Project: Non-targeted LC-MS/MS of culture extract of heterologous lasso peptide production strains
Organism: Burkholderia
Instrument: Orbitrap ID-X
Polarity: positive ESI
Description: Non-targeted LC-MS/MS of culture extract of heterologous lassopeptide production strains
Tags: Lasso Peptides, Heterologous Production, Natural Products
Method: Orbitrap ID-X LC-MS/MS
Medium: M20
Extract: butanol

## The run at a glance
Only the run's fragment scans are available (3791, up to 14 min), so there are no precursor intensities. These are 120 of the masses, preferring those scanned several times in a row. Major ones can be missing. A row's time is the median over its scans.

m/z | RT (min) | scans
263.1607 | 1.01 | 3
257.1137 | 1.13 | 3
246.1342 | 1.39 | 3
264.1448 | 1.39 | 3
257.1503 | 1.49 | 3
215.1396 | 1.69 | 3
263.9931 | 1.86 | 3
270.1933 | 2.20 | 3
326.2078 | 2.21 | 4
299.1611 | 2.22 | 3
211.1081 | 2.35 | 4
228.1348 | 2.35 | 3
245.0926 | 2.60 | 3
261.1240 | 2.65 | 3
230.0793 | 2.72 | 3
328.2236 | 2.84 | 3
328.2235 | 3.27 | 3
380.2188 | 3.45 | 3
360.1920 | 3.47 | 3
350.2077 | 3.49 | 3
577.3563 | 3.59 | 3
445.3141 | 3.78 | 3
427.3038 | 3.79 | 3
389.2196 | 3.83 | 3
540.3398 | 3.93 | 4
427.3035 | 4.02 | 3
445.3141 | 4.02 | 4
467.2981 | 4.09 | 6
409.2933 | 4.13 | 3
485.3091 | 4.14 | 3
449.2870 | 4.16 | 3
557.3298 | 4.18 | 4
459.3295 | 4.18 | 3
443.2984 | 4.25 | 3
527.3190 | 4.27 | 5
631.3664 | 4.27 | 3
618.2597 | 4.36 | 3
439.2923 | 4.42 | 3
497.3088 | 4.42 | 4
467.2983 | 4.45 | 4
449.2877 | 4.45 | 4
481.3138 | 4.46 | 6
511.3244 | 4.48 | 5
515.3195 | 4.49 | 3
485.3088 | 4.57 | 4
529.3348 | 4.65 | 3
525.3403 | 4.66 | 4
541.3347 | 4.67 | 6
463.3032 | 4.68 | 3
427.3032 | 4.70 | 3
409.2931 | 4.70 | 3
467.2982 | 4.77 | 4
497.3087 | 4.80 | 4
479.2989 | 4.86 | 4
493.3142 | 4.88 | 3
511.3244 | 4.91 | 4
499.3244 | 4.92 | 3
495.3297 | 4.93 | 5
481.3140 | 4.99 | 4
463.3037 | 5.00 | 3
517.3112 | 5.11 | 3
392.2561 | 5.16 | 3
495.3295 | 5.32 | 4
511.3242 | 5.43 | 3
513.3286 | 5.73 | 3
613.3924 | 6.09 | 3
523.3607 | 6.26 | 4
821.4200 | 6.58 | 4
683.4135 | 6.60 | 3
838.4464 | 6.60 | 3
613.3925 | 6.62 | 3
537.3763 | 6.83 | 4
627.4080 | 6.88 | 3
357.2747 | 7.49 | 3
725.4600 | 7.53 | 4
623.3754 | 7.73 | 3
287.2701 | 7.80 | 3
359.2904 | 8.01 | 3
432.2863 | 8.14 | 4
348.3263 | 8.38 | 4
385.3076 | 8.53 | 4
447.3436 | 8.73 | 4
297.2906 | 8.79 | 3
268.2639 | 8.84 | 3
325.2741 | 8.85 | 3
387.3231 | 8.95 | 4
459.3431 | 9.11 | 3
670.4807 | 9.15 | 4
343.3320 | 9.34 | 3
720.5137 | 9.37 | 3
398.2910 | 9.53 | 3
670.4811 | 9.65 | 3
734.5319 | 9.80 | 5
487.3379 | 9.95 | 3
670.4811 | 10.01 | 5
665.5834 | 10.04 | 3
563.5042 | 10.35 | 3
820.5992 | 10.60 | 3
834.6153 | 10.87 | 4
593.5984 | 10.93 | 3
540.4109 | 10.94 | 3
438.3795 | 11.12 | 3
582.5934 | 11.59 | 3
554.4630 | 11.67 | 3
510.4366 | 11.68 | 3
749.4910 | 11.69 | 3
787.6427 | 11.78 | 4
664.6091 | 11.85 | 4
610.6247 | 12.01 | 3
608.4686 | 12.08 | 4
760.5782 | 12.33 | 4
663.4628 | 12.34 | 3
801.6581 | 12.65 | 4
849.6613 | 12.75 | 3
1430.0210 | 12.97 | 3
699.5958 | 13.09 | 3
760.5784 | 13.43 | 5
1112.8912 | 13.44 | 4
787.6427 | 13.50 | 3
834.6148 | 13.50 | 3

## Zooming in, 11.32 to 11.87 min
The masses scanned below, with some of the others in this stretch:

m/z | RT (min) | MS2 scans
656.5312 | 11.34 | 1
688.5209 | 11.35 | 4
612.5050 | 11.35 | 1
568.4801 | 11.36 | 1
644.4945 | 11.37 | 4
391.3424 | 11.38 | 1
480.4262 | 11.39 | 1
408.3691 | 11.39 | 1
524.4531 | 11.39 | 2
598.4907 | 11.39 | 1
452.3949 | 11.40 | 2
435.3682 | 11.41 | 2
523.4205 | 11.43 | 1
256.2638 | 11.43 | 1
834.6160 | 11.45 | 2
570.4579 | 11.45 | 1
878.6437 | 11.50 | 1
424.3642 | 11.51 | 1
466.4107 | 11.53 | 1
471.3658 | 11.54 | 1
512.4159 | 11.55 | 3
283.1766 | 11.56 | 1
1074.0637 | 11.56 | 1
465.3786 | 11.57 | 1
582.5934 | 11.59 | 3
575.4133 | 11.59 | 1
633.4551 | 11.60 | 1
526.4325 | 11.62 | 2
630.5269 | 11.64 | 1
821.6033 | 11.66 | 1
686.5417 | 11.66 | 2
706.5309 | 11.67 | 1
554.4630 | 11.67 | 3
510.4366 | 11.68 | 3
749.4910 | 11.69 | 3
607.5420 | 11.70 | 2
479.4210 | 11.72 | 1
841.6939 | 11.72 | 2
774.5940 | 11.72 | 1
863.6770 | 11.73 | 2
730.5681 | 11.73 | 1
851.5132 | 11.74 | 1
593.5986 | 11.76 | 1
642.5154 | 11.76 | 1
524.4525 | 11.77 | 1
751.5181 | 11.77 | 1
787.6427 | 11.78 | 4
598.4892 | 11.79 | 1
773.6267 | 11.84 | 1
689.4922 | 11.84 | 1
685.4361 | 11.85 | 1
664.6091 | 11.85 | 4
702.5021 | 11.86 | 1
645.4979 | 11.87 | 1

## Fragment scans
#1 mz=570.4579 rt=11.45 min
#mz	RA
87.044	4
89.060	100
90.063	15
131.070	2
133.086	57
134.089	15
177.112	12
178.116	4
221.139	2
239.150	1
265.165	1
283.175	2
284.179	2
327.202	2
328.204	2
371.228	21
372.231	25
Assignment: Ion C29H64NO9+, likely [M+NH4]+ of C29H60O9; structure open. Class: Organooxygen compounds.
Annotated peaks: 371.228: C16H35O9+; 177.112: C8H17O4+; 133.086: C6H13O3+; 89.060: C4H9O2+; 87.044: C4H7O2+
Chance of each structure for C29H60O9 [M+NH4]+: CCCCCCCCCCCC(C)OCCOCCOCCOCCOCCOCCOCCOCCO: 0.26; CCCCCCCCCCCCCOCCOCCOCCOCCOCCOCCOCCOCCO: 0.14; CCCCCCCCCCC(CC)OCCOCCOCCOCCOCCOCCOCCOCCO (in silico): 0.04; CCCCCCC(CCCCCC)OCCOCCOCCOCCOCCOCCOCCOCCO (in silico): 0.03; not listed: 0.53

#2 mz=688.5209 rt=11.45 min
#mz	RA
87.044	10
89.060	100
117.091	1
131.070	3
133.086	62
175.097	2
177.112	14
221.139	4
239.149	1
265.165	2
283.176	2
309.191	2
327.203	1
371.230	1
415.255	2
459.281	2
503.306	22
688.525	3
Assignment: Level 3: related to the [M+NH4]+ ion of Polidocanol, CCCCCCCCCCCCOCCOCCOCCOCCOCCOCCOCCOCCOCCO, with +C4H8O2 (+88.0524 Da). Likely C34H70O12, observed as [M+NH4]+. The link is tentative.
Annotated peaks: 688.525: C34H74NO12+ (precursor); 503.306: C22H47O12+; 459.281: C20H43O11+; 415.255: C18H39O10+; 327.203: C14H31O8+; 309.191: C14H29O7+; 283.176: C12H27O7+; 265.165: C12H25O6+; 239.149: C10H23O6+; 221.139: C10H21O5+; 177.112: C8H17O4+; 175.097: C8H15O4+; 133.086: C6H13O3+; 131.070: C6H11O3+; 117.091: C6H13O2+; 89.060: C4H9O2+; 87.044: C4H7O2+

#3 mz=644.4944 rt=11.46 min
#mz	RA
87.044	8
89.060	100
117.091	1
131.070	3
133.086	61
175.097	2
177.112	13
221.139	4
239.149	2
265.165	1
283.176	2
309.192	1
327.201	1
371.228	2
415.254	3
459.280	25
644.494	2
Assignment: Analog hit: Polidocanol | CCCCCCCCCCCCOCCOCCOCCOCCOCCOCCOCCOCCOCCO | [M+NH4]+ | delta +44.0262 | +C2H4O. Likely C32H66O11, observed as [M+NH4]+. The formula is firmer than the structure.
Annotated peaks: 644.494: C32H70NO11+ (precursor); 459.280: C20H43O11+; 415.254: C18H39O10+; 371.228: C16H35O9+; 327.201: C14H31O8+; 309.192: C14H29O7+; 283.176: C12H27O7+; 265.165: C12H25O6+; 239.149: C10H23O6+; 221.139: C10H21O5+; 177.112: C8H17O4+; 175.097: C8H15O4+; 133.086: C6H13O3+; 131.070: C6H11O3+; 117.091: C6H13O2+; 89.060: C4H9O2+; 87.044: C4H7O2+

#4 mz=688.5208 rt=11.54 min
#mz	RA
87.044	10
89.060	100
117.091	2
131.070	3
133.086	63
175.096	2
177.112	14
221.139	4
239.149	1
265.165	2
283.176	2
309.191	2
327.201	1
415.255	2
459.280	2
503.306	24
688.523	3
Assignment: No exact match. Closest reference: Polidocanol, CCCCCCCCCCCCOCCOCCOCCOCCOCCOCCOCCOCCOCCO ([M+NH4]+ 600.4681), shifted by +88.0524 (+C4H8O2). So [M+NH4]+ of C34H70O12. The link is tentative.
Annotated peaks: 688.523: C34H74NO12+ (precursor); 503.306: C22H47O12+; 459.280: C20H43O11+; 415.255: C18H39O10+; 327.201: C14H31O8+; 309.191: C14H29O7+; 283.176: C12H27O7+; 265.165: C12H25O6+; 239.149: C10H23O6+; 221.139: C10H21O5+; 177.112: C8H17O4+; 175.096: C8H15O4+; 133.086: C6H13O3+; 131.070: C6H11O3+; 117.091: C6H13O2+; 89.060: C4H9O2+; 87.044: C4H7O2+

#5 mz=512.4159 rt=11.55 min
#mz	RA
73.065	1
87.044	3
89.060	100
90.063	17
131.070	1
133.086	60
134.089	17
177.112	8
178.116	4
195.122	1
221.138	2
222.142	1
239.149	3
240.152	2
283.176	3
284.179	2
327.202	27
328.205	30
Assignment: Ion C26H58NO8+, likely [M+NH4]+ of C26H54O8; structure open. Class: Organooxygen compounds.
Annotated peaks: 327.202: C14H31O8+; 177.112: C8H17O4+; 133.086: C6H13O3+; 89.060: C4H9O2+

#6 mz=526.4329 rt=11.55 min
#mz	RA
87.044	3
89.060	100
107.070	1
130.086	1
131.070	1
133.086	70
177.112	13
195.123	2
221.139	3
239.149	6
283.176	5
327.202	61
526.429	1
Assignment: Ion C27H60NO8+, likely [M+NH4]+ of C27H56O8; structure open. Class: Organooxygen compounds.
Annotated peaks: 526.429: C27H60NO8+ (precursor); 327.202: C14H31O8+; 283.176: C12H27O7+; 239.149: C10H23O6+
Chance of each structure for C27H56O8 [M+NH4]+: CCCCCCCCCCCCCOCCOCCOCCOCCOCCOCCOCCO: 0.19; CCCCCCCCCCCC(C)OCCOCCOCCOCCOCCOCCOCCO (in silico): 0.10; not listed: 0.71

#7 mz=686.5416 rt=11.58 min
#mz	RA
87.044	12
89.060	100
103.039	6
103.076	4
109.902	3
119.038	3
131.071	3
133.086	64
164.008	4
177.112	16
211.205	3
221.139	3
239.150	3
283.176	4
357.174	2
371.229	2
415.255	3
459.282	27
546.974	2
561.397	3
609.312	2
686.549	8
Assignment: Ion C35H76NO11+, likely [M+NH4]+ of C35H72O11; structure open.
Annotated peaks: 686.549: C35H76NO11+ (precursor); 177.112: C8H17O4+; 133.086: C6H13O3+; 103.076: C5H11O2+; 103.039: C4H7O3+; 89.060: C4H9O2+; 87.044: C4H7O2+
Chance of each structure for C35H72O11 [M+NH4]+: CCCCCCCCCCCCCCCOCCOCCOCCOCCOCCOCCOCCOCCOCCOCCO: 0.33; CCCCCCCCCCCCCC(C)OCCOCCOCCOCCOCCOCCOCCOCCOCCOCCO (in silico): 0.04; not listed: 0.63

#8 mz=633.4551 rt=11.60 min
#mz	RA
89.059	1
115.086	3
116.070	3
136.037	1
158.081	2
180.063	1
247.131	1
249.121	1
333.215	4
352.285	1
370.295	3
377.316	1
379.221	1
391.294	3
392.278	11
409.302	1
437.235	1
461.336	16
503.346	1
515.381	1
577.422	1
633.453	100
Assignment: Composition C32H66NaO10+; not identified further. Another ion of the same compound would help confirm this.

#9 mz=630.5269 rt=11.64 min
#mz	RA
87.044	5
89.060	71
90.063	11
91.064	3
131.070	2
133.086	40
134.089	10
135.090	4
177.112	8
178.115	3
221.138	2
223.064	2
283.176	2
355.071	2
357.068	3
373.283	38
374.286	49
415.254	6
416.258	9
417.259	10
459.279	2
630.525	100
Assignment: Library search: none. No confident formula. By mass alone: 133.086 C6H13O3+, 89.060 C4H9O2+, 87.044 C4H7O2+.

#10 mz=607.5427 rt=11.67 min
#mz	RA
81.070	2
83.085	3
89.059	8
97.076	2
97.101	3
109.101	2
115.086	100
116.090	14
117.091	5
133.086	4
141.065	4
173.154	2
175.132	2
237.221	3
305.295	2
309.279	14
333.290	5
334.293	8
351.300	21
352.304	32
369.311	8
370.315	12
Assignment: Composition C37H71N2O4+; not identified further. Class: Carboxylic acids and derivatives.
Annotated peaks: 369.311: C21H41N2O3+; 351.300: C21H39N2O2+; 333.290: C21H37N2O+; 309.279: C20H37O2+; 115.086: C5H11N2O+
Chance of each structure: CCCCCCCCCCCCCCCC(=O)OC(CCCCCCCCCCCCC)CC(=O)NC1CCCNC1=O as [M+H]+ (in silico): 0.11; CCCCCCCCCCCCCCCC(=O)OC(CCCCCCCCCCCCC)CC(=O)NC(CCCN)C(=O)O as [M+H-H2O]+: 0.04; not listed: 0.85

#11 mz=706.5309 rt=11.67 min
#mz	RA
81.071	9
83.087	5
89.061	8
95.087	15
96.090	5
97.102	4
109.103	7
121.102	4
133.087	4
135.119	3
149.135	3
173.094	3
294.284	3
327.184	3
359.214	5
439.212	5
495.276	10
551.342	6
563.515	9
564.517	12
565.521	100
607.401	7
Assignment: Ion formula probably C38H75NO8P+. What was isolated is the M+2 isotope of that ion.

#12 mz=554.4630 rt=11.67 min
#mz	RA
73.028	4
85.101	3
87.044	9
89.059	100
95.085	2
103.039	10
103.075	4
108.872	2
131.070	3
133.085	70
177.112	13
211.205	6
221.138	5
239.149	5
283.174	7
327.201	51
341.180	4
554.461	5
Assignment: Ion C29H64NO8+, likely [M+NH4]+ of C29H60O8; structure open.
Annotated peaks: 554.461: C29H64NO8+ (precursor); 327.201: C14H31O8+; 283.174: C12H27O7+; 239.149: C10H23O6+; 103.075: C5H11O2+; 103.039: C4H7O3+; 87.044: C4H7O2+
Chance of each structure for C29H60O8 [M+NH4]+: CCCCCCCCCCCCCCCOCCOCCOCCOCCOCCOCCOCCO: 0.24; CCCCCCCCCCCCCC(C)OCCOCCOCCOCCOCCOCCOCCO (in silico): 0.06; not listed: 0.70

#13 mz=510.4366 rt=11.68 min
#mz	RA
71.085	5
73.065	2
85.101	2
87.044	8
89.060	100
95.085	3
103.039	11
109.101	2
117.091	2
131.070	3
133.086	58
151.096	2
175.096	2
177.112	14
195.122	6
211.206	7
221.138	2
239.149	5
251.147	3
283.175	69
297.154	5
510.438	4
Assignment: Ion C27H60NO7+, likely [M+NH4]+ of C27H56O7; structure open.
Annotated peaks: 510.438: C27H60NO7+ (precursor); 283.175: C12H27O7+; 239.149: C10H23O6+; 211.206: C14H27O+; 195.122: C8H19O5+; 103.039: C4H7O3+; 87.044: C4H7O2+; 71.085: C5H11+
Chance of each structure for C27H56O7 [M+NH4]+: CCCCCCCCCCCCCCCOCCOCCOCCOCCOCCOCCO: 0.36; CCCCCCCCCCCCCC(C)OCCOCCOCCOCCOCCOCCO (in silico): 0.07; not listed: 0.57

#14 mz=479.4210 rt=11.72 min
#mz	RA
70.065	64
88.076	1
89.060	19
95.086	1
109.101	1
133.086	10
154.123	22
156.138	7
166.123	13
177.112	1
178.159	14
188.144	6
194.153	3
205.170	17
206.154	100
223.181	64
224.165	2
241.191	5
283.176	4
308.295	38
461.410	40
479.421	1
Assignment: Composition C29H55N2O3+; not identified further.
Annotated peaks: 479.421: C29H55N2O3+ (precursor); 461.410: C29H53N2O2+; 308.295: C20H38NO+; 241.191: C13H25N2O2+; 223.181: C13H23N2O+; 206.154: C13H20NO+; 205.170: C13H21N2+; 188.144: C13H18N+; 178.159: C12H20N+; 166.123: C10H16NO+; 156.138: C9H18NO+; 154.123: C9H16NO+; 70.065: C4H8N+

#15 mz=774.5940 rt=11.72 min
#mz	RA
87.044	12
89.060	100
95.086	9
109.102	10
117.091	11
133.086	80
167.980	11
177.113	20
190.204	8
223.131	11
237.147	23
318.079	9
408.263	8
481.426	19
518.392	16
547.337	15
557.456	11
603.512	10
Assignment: Ion C39H84NO13+, likely [M+NH4]+ of C39H80O13; structure open.
Annotated peaks: 177.113: C8H17O4+; 133.086: C6H13O3+; 117.091: C6H13O2+; 109.102: C8H13+; 95.086: C7H11+; 89.060: C4H9O2+; 87.044: C4H7O2+
Chance of each structure for C39H80O13 [M+NH4]+: CCCCCCCCCCCCCCCOCCOCCOCCOCCOCCOCCOCCOCCOCCOCCOCCOCCO: 0.26; not listed: 0.74

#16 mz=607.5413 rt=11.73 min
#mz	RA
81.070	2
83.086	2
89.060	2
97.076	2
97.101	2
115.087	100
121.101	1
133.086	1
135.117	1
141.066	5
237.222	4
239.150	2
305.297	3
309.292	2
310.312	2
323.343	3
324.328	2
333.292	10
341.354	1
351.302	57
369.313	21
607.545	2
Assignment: Ion C37H71N2O4+, likely [M+H]+ of C37H70N2O4; structure open.
Annotated peaks: 607.545: C37H71N2O4+ (precursor); 351.302: C21H39N2O2+; 333.292: C21H37N2O+; 237.222: C16H29O+; 141.066: C6H9N2O2+; 115.087: C5H11N2O+
Chance of each structure: CCCCCCCCCCCCCCCC(=O)OC(CCCCCCCCCCCCC)CC(=O)NC1CCCNC1=O as [M+H]+ (in silico): 0.11; CCCCCCCCCCCCCCCC(=O)OC(CCCCCCCCCCCCC)CC(=O)NC(CCCN)C(=O)O as [M+H-H2O]+: 0.04; not listed: 0.85

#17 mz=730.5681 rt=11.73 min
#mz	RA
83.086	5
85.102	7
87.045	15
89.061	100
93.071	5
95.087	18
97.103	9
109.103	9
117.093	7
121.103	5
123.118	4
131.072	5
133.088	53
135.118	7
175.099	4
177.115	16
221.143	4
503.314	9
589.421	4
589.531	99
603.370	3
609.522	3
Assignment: Ion formula probably C37H80NO12+. A better scan would help confirm this.

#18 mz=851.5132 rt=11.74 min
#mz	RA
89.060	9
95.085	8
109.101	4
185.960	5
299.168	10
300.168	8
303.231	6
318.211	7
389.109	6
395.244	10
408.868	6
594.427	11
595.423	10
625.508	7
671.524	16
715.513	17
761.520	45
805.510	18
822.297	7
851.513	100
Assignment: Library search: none. No confident formula. By mass alone: 109.101 C8H13+, 95.085 C7H11+, 89.060 C4H9O2+.

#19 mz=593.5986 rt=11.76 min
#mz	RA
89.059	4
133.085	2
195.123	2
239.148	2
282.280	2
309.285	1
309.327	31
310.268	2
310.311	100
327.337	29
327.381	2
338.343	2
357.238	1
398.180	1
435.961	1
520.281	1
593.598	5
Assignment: [M+H]+ of C38H76N2O2; probably CCCCCCCCCCCCCCCCCC(=O)NCCNC(=O)CCCCCCCCCCCCCCCCC or a near isomer. Class: Fatty Acyls.
Annotated peaks: 593.598: C38H77N2O2+ (precursor); 327.337: C20H43N2O+; 310.311: C20H40NO+; 309.327: C20H41N2+

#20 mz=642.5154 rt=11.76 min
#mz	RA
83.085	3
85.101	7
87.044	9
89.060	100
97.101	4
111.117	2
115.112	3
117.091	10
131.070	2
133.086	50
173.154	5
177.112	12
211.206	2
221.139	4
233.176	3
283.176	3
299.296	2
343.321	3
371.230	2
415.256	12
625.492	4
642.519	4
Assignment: [M+NH4]+ of C33H68O10; a weak lead is CCCCCCCCCCCCCCCOCCOCCOCCOCCOCCOCCOCCOCCOCCO or something close to it. Class: Organooxygen compounds.
Annotated peaks: 642.519: C33H72NO10+ (precursor); 415.256: C18H39O10+; 177.112: C8H17O4+; 173.154: C10H21O2+; 133.086: C6H13O3+; 117.091: C6H13O2+; 89.060: C4H9O2+; 87.044: C4H7O2+; 85.101: C6H13+

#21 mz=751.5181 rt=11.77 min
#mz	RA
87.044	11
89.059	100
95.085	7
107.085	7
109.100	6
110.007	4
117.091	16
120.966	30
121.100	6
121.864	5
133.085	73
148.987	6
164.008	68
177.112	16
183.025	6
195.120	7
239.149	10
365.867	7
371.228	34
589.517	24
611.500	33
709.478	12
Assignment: Ion formula probably C37H76NaO13+. Another ion of the same compound would help confirm this.
Annotated peaks: 371.228: C16H35O9+; 239.149: C10H23O6+; 177.112: C8H17O4+; 133.085: C6H13O3+; 121.100: C9H13+; 117.091: C6H13O2+; 109.100: C8H13+; 107.085: C8H11+; 95.085: C7H11+; 89.059: C4H9O2+; 87.044: C4H7O2+

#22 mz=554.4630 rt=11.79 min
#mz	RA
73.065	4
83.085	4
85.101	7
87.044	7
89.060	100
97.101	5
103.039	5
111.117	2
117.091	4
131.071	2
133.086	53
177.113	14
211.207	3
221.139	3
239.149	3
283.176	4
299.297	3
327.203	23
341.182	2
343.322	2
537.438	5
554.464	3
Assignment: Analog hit: Polidocanol | CCCCCCCCCCCCOCCOCCOCCOCCOCCOCCOCCOCCOCCO | [M+NH4]+ | delta -46.0055 | -CH2O2. So [M+NH4]+ of C29H60O8. The link is tentative.
Annotated peaks: 554.464: C29H64NO8+ (precursor); 537.438: C29H61O8+; 327.203: C14H31O8+; 239.149: C10H23O6+; 131.071: C6H11O3+; 117.091: C6H13O2+; 111.117: C8H15+; 97.101: C7H13+; 87.044: C4H7O2+; 85.101: C6H13+; 83.085: C6H11+; 73.065: C4H9O+

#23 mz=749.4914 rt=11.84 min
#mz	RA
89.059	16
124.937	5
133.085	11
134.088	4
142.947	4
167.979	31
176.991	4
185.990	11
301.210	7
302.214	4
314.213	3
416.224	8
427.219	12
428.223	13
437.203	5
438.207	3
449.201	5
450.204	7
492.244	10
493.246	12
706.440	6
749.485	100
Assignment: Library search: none. No confident formula. By mass alone: 89.059 C4H9O2+.

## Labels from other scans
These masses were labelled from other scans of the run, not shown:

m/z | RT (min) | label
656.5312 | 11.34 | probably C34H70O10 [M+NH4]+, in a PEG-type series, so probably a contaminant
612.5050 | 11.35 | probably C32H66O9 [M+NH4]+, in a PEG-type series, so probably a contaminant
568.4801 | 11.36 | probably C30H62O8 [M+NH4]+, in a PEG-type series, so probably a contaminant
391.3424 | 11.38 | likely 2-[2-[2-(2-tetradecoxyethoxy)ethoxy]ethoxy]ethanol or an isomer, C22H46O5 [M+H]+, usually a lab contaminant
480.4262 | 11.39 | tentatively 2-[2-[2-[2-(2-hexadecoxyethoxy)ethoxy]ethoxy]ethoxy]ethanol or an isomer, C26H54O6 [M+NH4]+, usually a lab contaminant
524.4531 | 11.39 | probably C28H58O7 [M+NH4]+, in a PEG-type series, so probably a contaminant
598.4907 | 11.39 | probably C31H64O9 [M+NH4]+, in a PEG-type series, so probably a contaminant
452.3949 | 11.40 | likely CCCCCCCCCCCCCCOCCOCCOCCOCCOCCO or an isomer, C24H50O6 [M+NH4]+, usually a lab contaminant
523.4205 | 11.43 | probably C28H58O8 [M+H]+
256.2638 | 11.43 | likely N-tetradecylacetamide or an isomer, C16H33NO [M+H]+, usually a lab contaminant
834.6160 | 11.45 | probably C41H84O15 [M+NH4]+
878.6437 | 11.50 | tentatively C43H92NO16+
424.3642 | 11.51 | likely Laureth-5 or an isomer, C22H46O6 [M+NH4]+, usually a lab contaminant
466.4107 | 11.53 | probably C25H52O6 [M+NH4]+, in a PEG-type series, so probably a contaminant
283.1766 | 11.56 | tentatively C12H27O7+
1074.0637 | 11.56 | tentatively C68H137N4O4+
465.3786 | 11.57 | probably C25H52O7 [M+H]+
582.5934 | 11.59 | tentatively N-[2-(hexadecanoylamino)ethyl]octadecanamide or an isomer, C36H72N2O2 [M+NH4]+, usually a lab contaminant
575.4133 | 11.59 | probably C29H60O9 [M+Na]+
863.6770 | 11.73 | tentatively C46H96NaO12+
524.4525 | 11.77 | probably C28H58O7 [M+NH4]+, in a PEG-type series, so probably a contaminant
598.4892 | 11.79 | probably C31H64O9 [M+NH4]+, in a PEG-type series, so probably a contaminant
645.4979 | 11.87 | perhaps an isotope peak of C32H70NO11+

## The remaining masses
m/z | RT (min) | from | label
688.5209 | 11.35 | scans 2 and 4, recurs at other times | probably C34H70O12 [M+NH4]+ (perhaps background, or a peak's tail)
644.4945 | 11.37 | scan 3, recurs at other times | probably C32H66O11 [M+NH4]+ (perhaps background, or a peak's tail)
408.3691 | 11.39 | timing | probably [M+NH4]+ of the molecule that gives 391.3424 (C22H46O5), usually a lab contaminant
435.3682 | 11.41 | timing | probably [M+H]+ of the molecule that gives 452.3949 (likely CCCCCCCCCCCCCCOCCOCCOCCOCCOCCO or an isomer), usually a lab contaminant
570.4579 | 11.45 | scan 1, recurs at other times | probably C29H60O9 [M+NH4]+ (perhaps background, or a peak's tail)
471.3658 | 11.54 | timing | probably [M+Na]+ of the molecule that gives 466.4107 (C25H52O6), in a PEG-type series, so probably a contaminant
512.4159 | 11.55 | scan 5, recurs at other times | probably C26H54O8 [M+NH4]+ (perhaps background, or a peak's tail)
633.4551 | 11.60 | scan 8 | probably C32H66NaO10+
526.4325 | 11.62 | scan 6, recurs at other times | probably C27H56O8 [M+NH4]+ (perhaps background, or a peak's tail)
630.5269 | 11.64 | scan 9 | unknown
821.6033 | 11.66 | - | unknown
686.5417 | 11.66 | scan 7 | probably C35H72O11 [M+NH4]+, in a PEG-type series, so probably a contaminant
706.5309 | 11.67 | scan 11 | perhaps an isotope peak of C38H75NO8P+
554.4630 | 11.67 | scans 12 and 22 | probably C29H60O8 [M+NH4]+, in a PEG-type series, so probably a contaminant
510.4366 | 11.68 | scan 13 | probably C27H56O7 [M+NH4]+, in a PEG-type series, so probably a contaminant
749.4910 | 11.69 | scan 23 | unknown
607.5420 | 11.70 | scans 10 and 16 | probably C37H70N2O4 [M+H]+
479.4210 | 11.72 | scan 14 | C29H55N2O3+
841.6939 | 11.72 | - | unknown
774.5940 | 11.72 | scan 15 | probably C39H80O13 [M+NH4]+, in a PEG-type series, so probably a contaminant
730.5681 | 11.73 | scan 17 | tentatively C37H80NO12+, in a PEG-type series, so probably a contaminant
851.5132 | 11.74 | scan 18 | unknown
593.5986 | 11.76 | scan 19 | likely CCCCCCCCCCCCCCCCCC(=O)NCCNC(=O)CCCCCCCCCCCCCCCCC or an isomer, C38H76N2O2 [M+H]+, usually a lab contaminant
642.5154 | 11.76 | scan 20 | tentatively CCCCCCCCCCCCCCCOCCOCCOCCOCCOCCOCCOCCOCCOCCO or an isomer, C33H68O10 [M+NH4]+, usually a lab contaminant
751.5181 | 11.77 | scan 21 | tentatively C37H76NaO13+
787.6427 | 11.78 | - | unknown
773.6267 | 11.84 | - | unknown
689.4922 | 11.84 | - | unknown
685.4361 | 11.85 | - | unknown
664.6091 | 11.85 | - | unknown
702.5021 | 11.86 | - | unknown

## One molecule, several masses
- At 11.38 min, 2 masses probably come from one molecule, likely 2-[2-[2-(2-tetradecoxyethoxy)ethoxy]ethoxy]ethanol or an isomer (C22H46O5), usually a lab contaminant: 391.3424 [M+H]+ and 408.3691 [M+NH4]+.
- At 11.40 min, 2 masses probably come from one molecule, likely CCCCCCCCCCCCCCOCCOCCOCCOCCOCCO or an isomer (C24H50O6), usually a lab contaminant: 452.3949 [M+NH4]+ and 435.3682 [M+H]+.
- At 11.53 min, 2 masses probably come from one molecule, C25H52O6, in a PEG-type series, so probably a contaminant: 466.4107 [M+NH4]+ and 471.3658 [M+Na]+.